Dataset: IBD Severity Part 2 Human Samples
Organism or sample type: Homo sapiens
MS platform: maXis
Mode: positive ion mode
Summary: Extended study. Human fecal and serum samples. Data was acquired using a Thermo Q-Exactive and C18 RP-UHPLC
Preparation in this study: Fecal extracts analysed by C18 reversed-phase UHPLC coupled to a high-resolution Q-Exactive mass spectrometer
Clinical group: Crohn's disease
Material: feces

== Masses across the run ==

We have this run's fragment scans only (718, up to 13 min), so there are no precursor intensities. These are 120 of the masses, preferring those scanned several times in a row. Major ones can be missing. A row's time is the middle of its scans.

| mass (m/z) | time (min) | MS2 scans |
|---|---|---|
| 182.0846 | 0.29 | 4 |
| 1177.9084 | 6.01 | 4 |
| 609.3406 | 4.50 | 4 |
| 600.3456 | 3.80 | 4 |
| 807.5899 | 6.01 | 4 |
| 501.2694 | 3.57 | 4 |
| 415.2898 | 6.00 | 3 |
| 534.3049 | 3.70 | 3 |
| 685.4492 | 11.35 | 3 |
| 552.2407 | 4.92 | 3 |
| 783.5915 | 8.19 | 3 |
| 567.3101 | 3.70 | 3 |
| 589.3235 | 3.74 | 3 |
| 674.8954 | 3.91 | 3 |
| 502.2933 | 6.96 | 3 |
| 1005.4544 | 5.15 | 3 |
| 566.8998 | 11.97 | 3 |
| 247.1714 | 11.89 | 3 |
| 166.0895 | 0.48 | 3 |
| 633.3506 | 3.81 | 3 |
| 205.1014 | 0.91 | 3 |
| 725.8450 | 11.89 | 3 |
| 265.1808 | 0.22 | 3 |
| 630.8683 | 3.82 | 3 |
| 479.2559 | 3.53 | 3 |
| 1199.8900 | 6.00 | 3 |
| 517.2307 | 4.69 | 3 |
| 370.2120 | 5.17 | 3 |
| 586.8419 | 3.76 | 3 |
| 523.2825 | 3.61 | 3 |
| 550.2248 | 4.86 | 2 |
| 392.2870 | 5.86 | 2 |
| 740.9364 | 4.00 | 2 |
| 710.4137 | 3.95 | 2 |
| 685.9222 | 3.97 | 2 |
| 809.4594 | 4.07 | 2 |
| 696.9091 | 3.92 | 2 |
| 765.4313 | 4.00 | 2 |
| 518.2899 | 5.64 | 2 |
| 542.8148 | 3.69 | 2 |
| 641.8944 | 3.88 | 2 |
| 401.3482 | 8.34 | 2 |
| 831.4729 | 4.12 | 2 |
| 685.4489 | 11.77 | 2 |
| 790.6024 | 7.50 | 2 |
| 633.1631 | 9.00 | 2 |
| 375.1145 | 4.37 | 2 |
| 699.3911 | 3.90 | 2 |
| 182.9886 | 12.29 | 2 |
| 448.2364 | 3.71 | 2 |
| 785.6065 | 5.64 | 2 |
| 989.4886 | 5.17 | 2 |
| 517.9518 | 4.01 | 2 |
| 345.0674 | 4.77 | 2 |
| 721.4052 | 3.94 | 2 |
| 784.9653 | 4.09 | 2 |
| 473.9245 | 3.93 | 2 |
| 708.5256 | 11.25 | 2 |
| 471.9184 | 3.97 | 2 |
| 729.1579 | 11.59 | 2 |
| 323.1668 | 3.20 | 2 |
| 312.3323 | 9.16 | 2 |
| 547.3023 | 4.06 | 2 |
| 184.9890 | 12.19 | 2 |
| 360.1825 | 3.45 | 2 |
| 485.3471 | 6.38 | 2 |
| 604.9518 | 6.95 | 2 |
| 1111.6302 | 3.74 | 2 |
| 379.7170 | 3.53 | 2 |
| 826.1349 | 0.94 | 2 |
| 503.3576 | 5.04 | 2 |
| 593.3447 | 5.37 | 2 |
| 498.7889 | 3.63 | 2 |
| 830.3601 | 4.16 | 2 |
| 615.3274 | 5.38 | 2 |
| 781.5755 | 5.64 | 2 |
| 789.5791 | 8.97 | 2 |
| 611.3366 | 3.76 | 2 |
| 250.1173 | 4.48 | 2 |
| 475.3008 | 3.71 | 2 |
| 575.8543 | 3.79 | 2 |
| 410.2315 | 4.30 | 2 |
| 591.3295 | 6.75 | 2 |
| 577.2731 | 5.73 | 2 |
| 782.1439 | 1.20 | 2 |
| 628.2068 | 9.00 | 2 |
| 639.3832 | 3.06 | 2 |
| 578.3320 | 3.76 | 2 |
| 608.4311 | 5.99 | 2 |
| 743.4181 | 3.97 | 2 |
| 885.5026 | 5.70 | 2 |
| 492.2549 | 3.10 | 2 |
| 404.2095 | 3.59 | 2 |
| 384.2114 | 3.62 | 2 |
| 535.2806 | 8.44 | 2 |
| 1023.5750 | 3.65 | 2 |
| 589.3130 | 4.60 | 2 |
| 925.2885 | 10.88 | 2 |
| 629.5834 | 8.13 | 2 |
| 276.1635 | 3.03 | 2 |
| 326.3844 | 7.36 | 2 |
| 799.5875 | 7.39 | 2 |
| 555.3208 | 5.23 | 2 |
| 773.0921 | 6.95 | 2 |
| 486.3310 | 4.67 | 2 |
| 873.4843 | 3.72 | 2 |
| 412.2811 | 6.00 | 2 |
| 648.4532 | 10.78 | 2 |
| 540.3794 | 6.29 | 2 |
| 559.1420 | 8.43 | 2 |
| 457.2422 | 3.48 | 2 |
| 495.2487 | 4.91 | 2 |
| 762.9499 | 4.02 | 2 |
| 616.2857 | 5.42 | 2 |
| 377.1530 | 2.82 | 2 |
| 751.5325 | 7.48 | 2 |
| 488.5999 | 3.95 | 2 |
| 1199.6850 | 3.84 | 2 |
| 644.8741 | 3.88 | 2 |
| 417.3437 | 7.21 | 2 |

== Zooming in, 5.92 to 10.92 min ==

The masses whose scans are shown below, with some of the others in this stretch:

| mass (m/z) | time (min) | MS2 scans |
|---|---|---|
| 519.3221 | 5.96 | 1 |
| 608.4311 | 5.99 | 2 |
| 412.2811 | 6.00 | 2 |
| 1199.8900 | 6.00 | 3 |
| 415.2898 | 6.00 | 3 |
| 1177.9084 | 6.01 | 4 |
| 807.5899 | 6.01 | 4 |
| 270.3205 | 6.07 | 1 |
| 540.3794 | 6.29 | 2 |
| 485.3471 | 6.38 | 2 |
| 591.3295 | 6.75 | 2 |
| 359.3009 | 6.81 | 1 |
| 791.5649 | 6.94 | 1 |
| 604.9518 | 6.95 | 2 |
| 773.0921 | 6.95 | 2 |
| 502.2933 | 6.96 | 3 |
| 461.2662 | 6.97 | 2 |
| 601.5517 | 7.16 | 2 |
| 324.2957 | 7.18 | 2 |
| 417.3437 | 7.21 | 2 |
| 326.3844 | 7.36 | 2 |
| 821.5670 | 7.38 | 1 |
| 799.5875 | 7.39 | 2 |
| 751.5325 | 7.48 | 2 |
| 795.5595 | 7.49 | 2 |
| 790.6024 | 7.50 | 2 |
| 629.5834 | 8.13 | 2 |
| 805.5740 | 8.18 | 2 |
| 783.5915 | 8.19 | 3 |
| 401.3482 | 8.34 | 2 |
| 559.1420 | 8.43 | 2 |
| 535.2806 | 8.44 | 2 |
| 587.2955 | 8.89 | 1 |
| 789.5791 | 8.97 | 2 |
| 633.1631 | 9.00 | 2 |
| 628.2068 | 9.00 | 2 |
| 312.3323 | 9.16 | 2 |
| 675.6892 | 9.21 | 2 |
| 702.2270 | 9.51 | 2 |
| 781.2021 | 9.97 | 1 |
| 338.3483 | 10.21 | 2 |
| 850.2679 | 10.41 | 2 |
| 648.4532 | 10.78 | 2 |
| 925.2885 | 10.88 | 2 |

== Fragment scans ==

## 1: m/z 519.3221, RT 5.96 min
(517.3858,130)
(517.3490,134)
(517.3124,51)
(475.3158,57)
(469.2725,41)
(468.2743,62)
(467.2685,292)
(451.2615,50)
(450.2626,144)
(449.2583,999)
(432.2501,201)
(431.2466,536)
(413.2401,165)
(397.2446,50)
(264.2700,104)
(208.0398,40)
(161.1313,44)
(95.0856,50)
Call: Best ion formula, uncertain: C25H48N2O7P+. This ion alone may not settle the call.
Peak assignments: m/z 95.0856 C7H11+; m/z 161.1313 C12H17+; m/z 264.2700 C18H34N+; m/z 431.2466 C24H36N2O3P+; m/z 449.2583 C24H38N2O4P+; m/z 467.2685 C24H40N2O5P+

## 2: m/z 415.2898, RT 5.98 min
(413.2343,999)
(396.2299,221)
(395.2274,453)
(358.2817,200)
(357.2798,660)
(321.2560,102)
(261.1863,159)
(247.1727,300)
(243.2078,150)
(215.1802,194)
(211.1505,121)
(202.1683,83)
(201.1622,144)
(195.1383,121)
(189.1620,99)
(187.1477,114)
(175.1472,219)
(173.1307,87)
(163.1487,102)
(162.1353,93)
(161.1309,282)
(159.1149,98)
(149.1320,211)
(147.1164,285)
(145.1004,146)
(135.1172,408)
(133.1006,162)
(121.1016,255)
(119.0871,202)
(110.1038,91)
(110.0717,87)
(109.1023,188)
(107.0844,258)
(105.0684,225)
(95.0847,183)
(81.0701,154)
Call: Ion formula C26H39O4+; adduct and structure open. May be an in-source fragment.
Peak assignments: m/z 81.0701 C6H9+; m/z 95.0847 C7H11+; m/z 105.0684 C8H9+; m/z 107.0844 C8H11+; m/z 109.1023 C8H13+; m/z 121.1016 C9H13+; m/z 133.1006 C10H13+; m/z 135.1172 C10H15+; m/z 145.1004 C11H13+; m/z 147.1164 C11H15+; m/z 149.1320 C11H17+; m/z 159.1149 C12H15+; m/z 161.1309 C12H17+; m/z 163.1487 C12H19+; m/z 173.1307 C13H17+; m/z 175.1472 C13H19+; m/z 187.1477 C14H19+; m/z 189.1620 C14H21+; m/z 195.1383 C12H19O2+; m/z 201.1622 C15H21+; m/z 215.1802 C16H23+; m/z 243.2078 C18H27+; m/z 261.1863 C17H25O2+; m/z 321.2560 C24H33+; m/z 357.2798 C24H37O2+

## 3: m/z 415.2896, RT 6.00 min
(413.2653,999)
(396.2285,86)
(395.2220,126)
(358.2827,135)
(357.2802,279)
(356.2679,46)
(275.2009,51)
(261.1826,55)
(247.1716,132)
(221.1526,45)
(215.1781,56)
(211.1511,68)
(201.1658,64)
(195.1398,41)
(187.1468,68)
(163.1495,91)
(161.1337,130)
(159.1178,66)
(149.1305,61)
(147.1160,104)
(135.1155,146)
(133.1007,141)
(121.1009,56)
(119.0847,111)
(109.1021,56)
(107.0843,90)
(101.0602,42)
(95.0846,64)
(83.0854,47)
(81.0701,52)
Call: Ion formula C26H39O4+; adduct and structure open. May be an in-source fragment.

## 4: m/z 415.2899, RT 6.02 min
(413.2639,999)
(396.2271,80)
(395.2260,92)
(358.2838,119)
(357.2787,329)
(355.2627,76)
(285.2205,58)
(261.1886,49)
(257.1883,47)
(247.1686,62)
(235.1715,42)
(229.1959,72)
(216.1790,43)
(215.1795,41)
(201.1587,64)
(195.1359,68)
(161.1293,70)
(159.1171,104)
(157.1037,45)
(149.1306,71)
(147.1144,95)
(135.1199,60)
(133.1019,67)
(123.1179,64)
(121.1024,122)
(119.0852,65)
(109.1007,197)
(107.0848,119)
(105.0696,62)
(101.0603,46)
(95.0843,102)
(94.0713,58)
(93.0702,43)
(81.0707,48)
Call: Ion formula C26H39O4+; adduct and structure open. May be an in-source fragment.
Peak assignments: m/z 81.0707 C6H9+; m/z 93.0702 C7H9+; m/z 95.0843 C7H11+; m/z 101.0603 C5H9O2+; m/z 105.0696 C8H9+; m/z 107.0848 C8H11+; m/z 109.1007 C8H13+; m/z 119.0852 C9H11+; m/z 121.1024 C9H13+; m/z 123.1179 C9H15+; m/z 133.1019 C10H13+; m/z 147.1144 C11H15+; m/z 149.1306 C11H17+; m/z 159.1171 C12H15+; m/z 195.1359 C12H19O2+; m/z 215.1795 C16H23+; m/z 229.1959 C17H25+; m/z 247.1686 C16H23O2+; m/z 257.1883 C18H25O+; m/z 285.2205 C20H29O+; m/z 355.2627 C24H35O2+; m/z 357.2787 C24H37O2+

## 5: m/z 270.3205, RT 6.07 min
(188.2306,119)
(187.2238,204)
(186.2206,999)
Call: Best ion formula, uncertain: C18H40N+.
Peak assignments: m/z 186.2206 C12H28N+

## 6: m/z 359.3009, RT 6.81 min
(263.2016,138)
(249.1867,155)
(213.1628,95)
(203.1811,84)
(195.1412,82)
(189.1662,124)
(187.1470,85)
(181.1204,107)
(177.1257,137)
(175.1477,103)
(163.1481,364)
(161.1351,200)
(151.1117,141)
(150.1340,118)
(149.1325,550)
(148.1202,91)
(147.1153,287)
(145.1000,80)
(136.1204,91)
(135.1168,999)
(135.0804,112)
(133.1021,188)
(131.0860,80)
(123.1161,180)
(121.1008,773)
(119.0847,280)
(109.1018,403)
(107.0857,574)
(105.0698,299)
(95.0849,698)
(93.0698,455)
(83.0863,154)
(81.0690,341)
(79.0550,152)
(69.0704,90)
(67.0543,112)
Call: Best ion formula, uncertain: C24H39O2+.
Peak assignments: m/z 67.0543 C5H7+; m/z 69.0704 C5H9+; m/z 79.0550 C6H7+; m/z 81.0690 C6H9+; m/z 83.0863 C6H11+; m/z 93.0698 C7H9+; m/z 95.0849 C7H11+; m/z 105.0698 C8H9+; m/z 107.0857 C8H11+; m/z 109.1018 C8H13+; m/z 119.0847 C9H11+; m/z 121.1008 C9H13+; m/z 123.1161 C9H15+; m/z 131.0860 C10H11+; m/z 133.1021 C10H13+; m/z 135.0804 C9H11O+; m/z 135.1168 C10H15+; m/z 145.1000 C11H13+; m/z 147.1153 C11H15+; m/z 149.1325 C11H17+; m/z 151.1117 C10H15O+; m/z 163.1481 C12H19+; m/z 175.1477 C13H19+; m/z 177.1257 C12H17O+; m/z 181.1204 C11H17O2+; m/z 187.1470 C14H19+; m/z 213.1628 C16H21+; m/z 263.2016 C17H27O2+

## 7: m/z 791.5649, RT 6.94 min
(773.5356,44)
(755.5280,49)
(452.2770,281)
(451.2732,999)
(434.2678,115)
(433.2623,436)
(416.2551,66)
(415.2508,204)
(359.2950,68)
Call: Ion formula C48H80KO6+; adduct and structure open. This ion alone may not settle the call.

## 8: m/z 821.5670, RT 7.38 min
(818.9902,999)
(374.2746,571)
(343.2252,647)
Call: C48H78NaO9+; most likely C48H78O9 as [M+Na]+. No structure assigned. This ion alone may not settle the call.

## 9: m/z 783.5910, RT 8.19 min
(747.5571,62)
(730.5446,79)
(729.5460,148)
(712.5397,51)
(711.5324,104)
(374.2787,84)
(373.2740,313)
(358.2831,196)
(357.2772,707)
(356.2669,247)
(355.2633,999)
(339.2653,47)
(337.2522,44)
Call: Best ion formula, uncertain: C48H79O8+.
Ranked candidates for C48H78O8 [M+H]+: CC(CCC(=O)O)C1CCC2C3C(O)CC4CC(OC(=O)CCC(C)C5CCC6C7C(O)CC8CC(O)CCC8(C)C7CC(O)C56C)CCC4(C)C3CCC12C: 0.25; CC(CCC(=O)OC(=O)CCC(C)C1CCC2C3C(O)CC4CC(O)CCC4(C)C3CC(O)C12C)C1CCC2C3C(O)CC4CC(O)CCC4(C)C3CCC12C: 0.16; CC(CCC(=O)OC1CCC2(C)C(C1)CC(O)C1C2CC(O)C2(C)C(C(C)CCC(=O)O)CCC12)C1CCC2C3C(O)CC4CC(O)CCC4(C)C3CCC12C: 0.12; CC(CCC(=O)OC1CCC2(C)C(C1)CC(O)C1C2CC(O)C2(C)C(C(C)CCC(=O)O)CCC12)C1CCC2C3CCC4CC(O)CCC4(C)C3CC(O)C12C: 0.05; none of these: 0.42
Peak assignments: m/z 337.2522 C24H33O+; m/z 339.2653 C24H35O+; m/z 355.2633 C24H35O2+; m/z 357.2772 C24H37O2+; m/z 373.2740 C24H37O3+; m/z 711.5324 C48H71O4+; m/z 729.5460 C48H73O5+; m/z 747.5571 C48H75O6+

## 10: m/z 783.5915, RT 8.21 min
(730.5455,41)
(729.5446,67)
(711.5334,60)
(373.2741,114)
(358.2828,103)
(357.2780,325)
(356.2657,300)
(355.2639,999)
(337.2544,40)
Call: Best ion formula, uncertain: C48H79O8+.
Ranked candidates for C48H78O8 [M+H]+: CC(CCC(=O)O)C1CCC2C3C(O)CC4CC(OC(=O)CCC(C)C5CCC6C7C(O)CC8CC(O)CCC8(C)C7CC(O)C56C)CCC4(C)C3CCC12C: 0.25; CC(CCC(=O)OC(=O)CCC(C)C1CCC2C3C(O)CC4CC(O)CCC4(C)C3CC(O)C12C)C1CCC2C3C(O)CC4CC(O)CCC4(C)C3CCC12C: 0.16; CC(CCC(=O)OC1CCC2(C)C(C1)CC(O)C1C2CC(O)C2(C)C(C(C)CCC(=O)O)CCC12)C1CCC2C3C(O)CC4CC(O)CCC4(C)C3CCC12C: 0.12; CC(CCC(=O)OC1CCC2(C)C(C1)CC(O)C1C2CC(O)C2(C)C(C(C)CCC(=O)O)CCC12)C1CCC2C3CCC4CC(O)CCC4(C)C3CC(O)C12C: 0.05; none of these: 0.42
Peak assignments: m/z 355.2639 C24H35O2+; m/z 357.2780 C24H37O2+; m/z 373.2741 C24H37O3+; m/z 711.5334 C48H71O4+; m/z 729.5446 C48H73O5+

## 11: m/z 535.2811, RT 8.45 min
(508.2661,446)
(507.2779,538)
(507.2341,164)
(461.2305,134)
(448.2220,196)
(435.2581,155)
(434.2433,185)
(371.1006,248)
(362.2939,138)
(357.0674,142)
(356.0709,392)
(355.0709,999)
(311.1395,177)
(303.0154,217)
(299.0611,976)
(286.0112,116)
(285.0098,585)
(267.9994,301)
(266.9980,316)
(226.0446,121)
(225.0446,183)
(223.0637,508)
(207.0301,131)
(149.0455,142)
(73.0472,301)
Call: Likely siloxane background ion.

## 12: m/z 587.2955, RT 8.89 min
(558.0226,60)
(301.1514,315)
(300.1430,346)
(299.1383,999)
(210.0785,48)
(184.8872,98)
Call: C33H39N4O6+; most likely C33H38N4O6 as [M+H]+. No structure assigned.
Ranked candidates for C33H38N4O6 [M+H]+: C=CC1=C(C)C(=O)NC1=Cc1[nH]c(Cc2[nH]c(CC3=NC(=O)C(CC)=C3C)c(C)c2CCC(=O)O)c(CCC(=O)O)c1C: 0.37; none of these: 0.63

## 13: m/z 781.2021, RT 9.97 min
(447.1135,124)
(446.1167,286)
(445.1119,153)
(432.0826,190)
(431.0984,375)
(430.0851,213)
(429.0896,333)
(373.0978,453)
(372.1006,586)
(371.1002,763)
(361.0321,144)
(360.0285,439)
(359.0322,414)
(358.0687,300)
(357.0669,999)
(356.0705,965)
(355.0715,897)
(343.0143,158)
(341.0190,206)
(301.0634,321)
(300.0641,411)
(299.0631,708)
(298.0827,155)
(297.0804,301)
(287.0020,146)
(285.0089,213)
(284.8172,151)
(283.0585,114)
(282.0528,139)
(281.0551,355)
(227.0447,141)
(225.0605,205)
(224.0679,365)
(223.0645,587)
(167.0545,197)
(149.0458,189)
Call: Likely siloxane background ion. This scan alone may not settle the call.

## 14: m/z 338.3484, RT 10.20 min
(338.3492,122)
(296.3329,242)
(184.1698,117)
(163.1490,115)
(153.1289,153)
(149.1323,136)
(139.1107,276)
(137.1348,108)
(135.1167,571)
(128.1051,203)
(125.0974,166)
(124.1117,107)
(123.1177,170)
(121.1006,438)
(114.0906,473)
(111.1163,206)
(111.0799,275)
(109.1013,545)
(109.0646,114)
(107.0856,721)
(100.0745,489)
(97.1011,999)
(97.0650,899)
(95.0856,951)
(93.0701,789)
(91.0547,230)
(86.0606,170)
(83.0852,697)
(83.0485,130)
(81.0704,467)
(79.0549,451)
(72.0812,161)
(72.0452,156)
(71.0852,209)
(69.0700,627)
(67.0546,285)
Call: C22H44NO+; most likely C22H43NO as [M+H]+. No structure assigned.
Peak assignments: m/z 67.0546 C5H7+; m/z 69.0700 C5H9+; m/z 71.0852 C5H11+; m/z 72.0452 C3H6NO+; m/z 72.0812 C4H10N+; m/z 79.0549 C6H7+; m/z 81.0704 C6H9+; m/z 83.0485 C5H7O+; m/z 83.0852 C6H11+; m/z 86.0606 C4H8NO+; m/z 91.0547 C7H7+; m/z 93.0701 C7H9+; m/z 95.0856 C7H11+; m/z 97.0650 C6H9O+; m/z 97.1011 C7H13+; m/z 100.0745 C5H10NO+; m/z 107.0856 C8H11+; m/z 109.0646 C7H9O+; m/z 109.1013 C8H13+; m/z 111.0799 C7H11O+; m/z 111.1163 C8H15+; m/z 114.0906 C6H12NO+; m/z 121.1006 C9H13+; m/z 123.1177 C9H15+; m/z 124.1117 C8H14N+; m/z 128.1051 C7H14NO+; m/z 135.1167 C10H15+; m/z 139.1107 C9H15O+; m/z 149.1323 C11H17+; m/z 163.1490 C12H19+; m/z 184.1698 C11H22NO+; m/z 296.3329 C20H42N+

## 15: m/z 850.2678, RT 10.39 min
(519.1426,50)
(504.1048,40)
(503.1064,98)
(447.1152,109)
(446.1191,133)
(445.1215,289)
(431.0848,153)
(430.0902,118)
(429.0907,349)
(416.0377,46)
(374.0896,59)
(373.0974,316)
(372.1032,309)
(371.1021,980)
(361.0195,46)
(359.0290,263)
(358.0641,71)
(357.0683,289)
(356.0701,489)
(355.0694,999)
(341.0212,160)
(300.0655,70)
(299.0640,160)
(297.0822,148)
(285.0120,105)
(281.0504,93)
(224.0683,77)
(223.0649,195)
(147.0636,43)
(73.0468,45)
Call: Likely siloxane background ion.

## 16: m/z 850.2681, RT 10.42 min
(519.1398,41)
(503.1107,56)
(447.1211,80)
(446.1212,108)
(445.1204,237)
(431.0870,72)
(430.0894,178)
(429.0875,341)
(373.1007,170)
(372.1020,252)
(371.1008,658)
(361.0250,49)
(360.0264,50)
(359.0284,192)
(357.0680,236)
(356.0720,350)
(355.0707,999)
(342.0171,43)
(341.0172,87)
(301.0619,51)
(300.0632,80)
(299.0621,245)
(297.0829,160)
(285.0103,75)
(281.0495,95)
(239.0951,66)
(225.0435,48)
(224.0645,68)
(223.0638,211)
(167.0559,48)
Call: Likely siloxane background ion.

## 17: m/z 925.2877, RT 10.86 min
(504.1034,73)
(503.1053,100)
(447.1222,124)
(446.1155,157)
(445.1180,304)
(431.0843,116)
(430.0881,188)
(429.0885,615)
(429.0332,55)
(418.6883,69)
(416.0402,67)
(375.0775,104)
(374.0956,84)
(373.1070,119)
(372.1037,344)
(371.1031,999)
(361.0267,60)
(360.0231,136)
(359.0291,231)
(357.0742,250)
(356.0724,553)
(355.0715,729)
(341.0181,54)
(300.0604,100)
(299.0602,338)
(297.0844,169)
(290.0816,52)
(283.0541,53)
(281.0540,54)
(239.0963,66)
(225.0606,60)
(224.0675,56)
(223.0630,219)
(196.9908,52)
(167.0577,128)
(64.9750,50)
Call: Likely siloxane background ion.

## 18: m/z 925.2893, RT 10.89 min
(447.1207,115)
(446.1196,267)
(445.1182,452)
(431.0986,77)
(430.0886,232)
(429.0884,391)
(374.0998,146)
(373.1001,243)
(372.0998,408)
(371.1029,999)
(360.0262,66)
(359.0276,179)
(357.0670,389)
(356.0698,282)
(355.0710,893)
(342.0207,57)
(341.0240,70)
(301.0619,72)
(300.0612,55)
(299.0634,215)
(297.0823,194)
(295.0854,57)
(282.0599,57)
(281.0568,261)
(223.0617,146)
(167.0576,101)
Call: Likely siloxane background ion.

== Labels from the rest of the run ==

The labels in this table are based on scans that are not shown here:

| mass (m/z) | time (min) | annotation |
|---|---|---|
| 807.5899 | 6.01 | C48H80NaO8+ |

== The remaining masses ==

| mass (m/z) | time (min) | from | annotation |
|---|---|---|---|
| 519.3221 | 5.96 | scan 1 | tentatively C25H48N2O7P+ |
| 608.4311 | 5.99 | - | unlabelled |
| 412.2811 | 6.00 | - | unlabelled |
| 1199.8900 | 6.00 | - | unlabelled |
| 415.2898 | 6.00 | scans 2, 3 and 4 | probably C26H39O4+ |
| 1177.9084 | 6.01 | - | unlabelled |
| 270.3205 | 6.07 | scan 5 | tentatively C18H40N+ |
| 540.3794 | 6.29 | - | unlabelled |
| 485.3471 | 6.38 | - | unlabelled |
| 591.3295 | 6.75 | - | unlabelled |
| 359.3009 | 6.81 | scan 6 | tentatively C24H39O2+ |
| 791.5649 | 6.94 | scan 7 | probably C48H80KO6+ |
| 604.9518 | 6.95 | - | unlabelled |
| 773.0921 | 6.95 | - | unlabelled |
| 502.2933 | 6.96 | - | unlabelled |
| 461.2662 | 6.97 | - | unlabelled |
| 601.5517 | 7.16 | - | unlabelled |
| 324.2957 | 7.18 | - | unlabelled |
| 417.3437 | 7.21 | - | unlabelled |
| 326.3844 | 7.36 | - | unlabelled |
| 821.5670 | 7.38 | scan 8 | probably C48H78O9 [M+Na]+ |
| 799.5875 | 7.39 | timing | probably [M+H]+ of the molecule that gives 821.5670 (C48H78O9) |
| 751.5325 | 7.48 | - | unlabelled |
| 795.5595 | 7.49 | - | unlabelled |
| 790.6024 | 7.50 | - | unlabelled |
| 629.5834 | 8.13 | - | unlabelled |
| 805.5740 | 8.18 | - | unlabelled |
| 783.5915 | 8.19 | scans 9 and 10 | tentatively C48H79O8+ |
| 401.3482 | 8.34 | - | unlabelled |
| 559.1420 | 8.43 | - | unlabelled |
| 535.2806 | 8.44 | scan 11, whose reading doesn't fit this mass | unlabelled |
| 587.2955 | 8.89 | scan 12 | probably C33H38N4O6 [M+H]+ |
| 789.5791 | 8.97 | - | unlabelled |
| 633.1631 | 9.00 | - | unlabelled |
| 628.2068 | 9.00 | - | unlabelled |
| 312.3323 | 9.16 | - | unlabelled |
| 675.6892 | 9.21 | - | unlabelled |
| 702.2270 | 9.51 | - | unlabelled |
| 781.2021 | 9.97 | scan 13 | probably a siloxane background ion |
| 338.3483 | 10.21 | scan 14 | probably C22H43NO [M+H]+ |
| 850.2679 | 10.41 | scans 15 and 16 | probably a siloxane background ion |
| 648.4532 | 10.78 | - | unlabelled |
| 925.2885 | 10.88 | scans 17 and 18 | probably a siloxane background ion |

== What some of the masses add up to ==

- At 7.38 min, 2 masses probably come from one molecule, C48H78O9: 821.5670 [M+Na]+ and 799.5875 [M+H]+.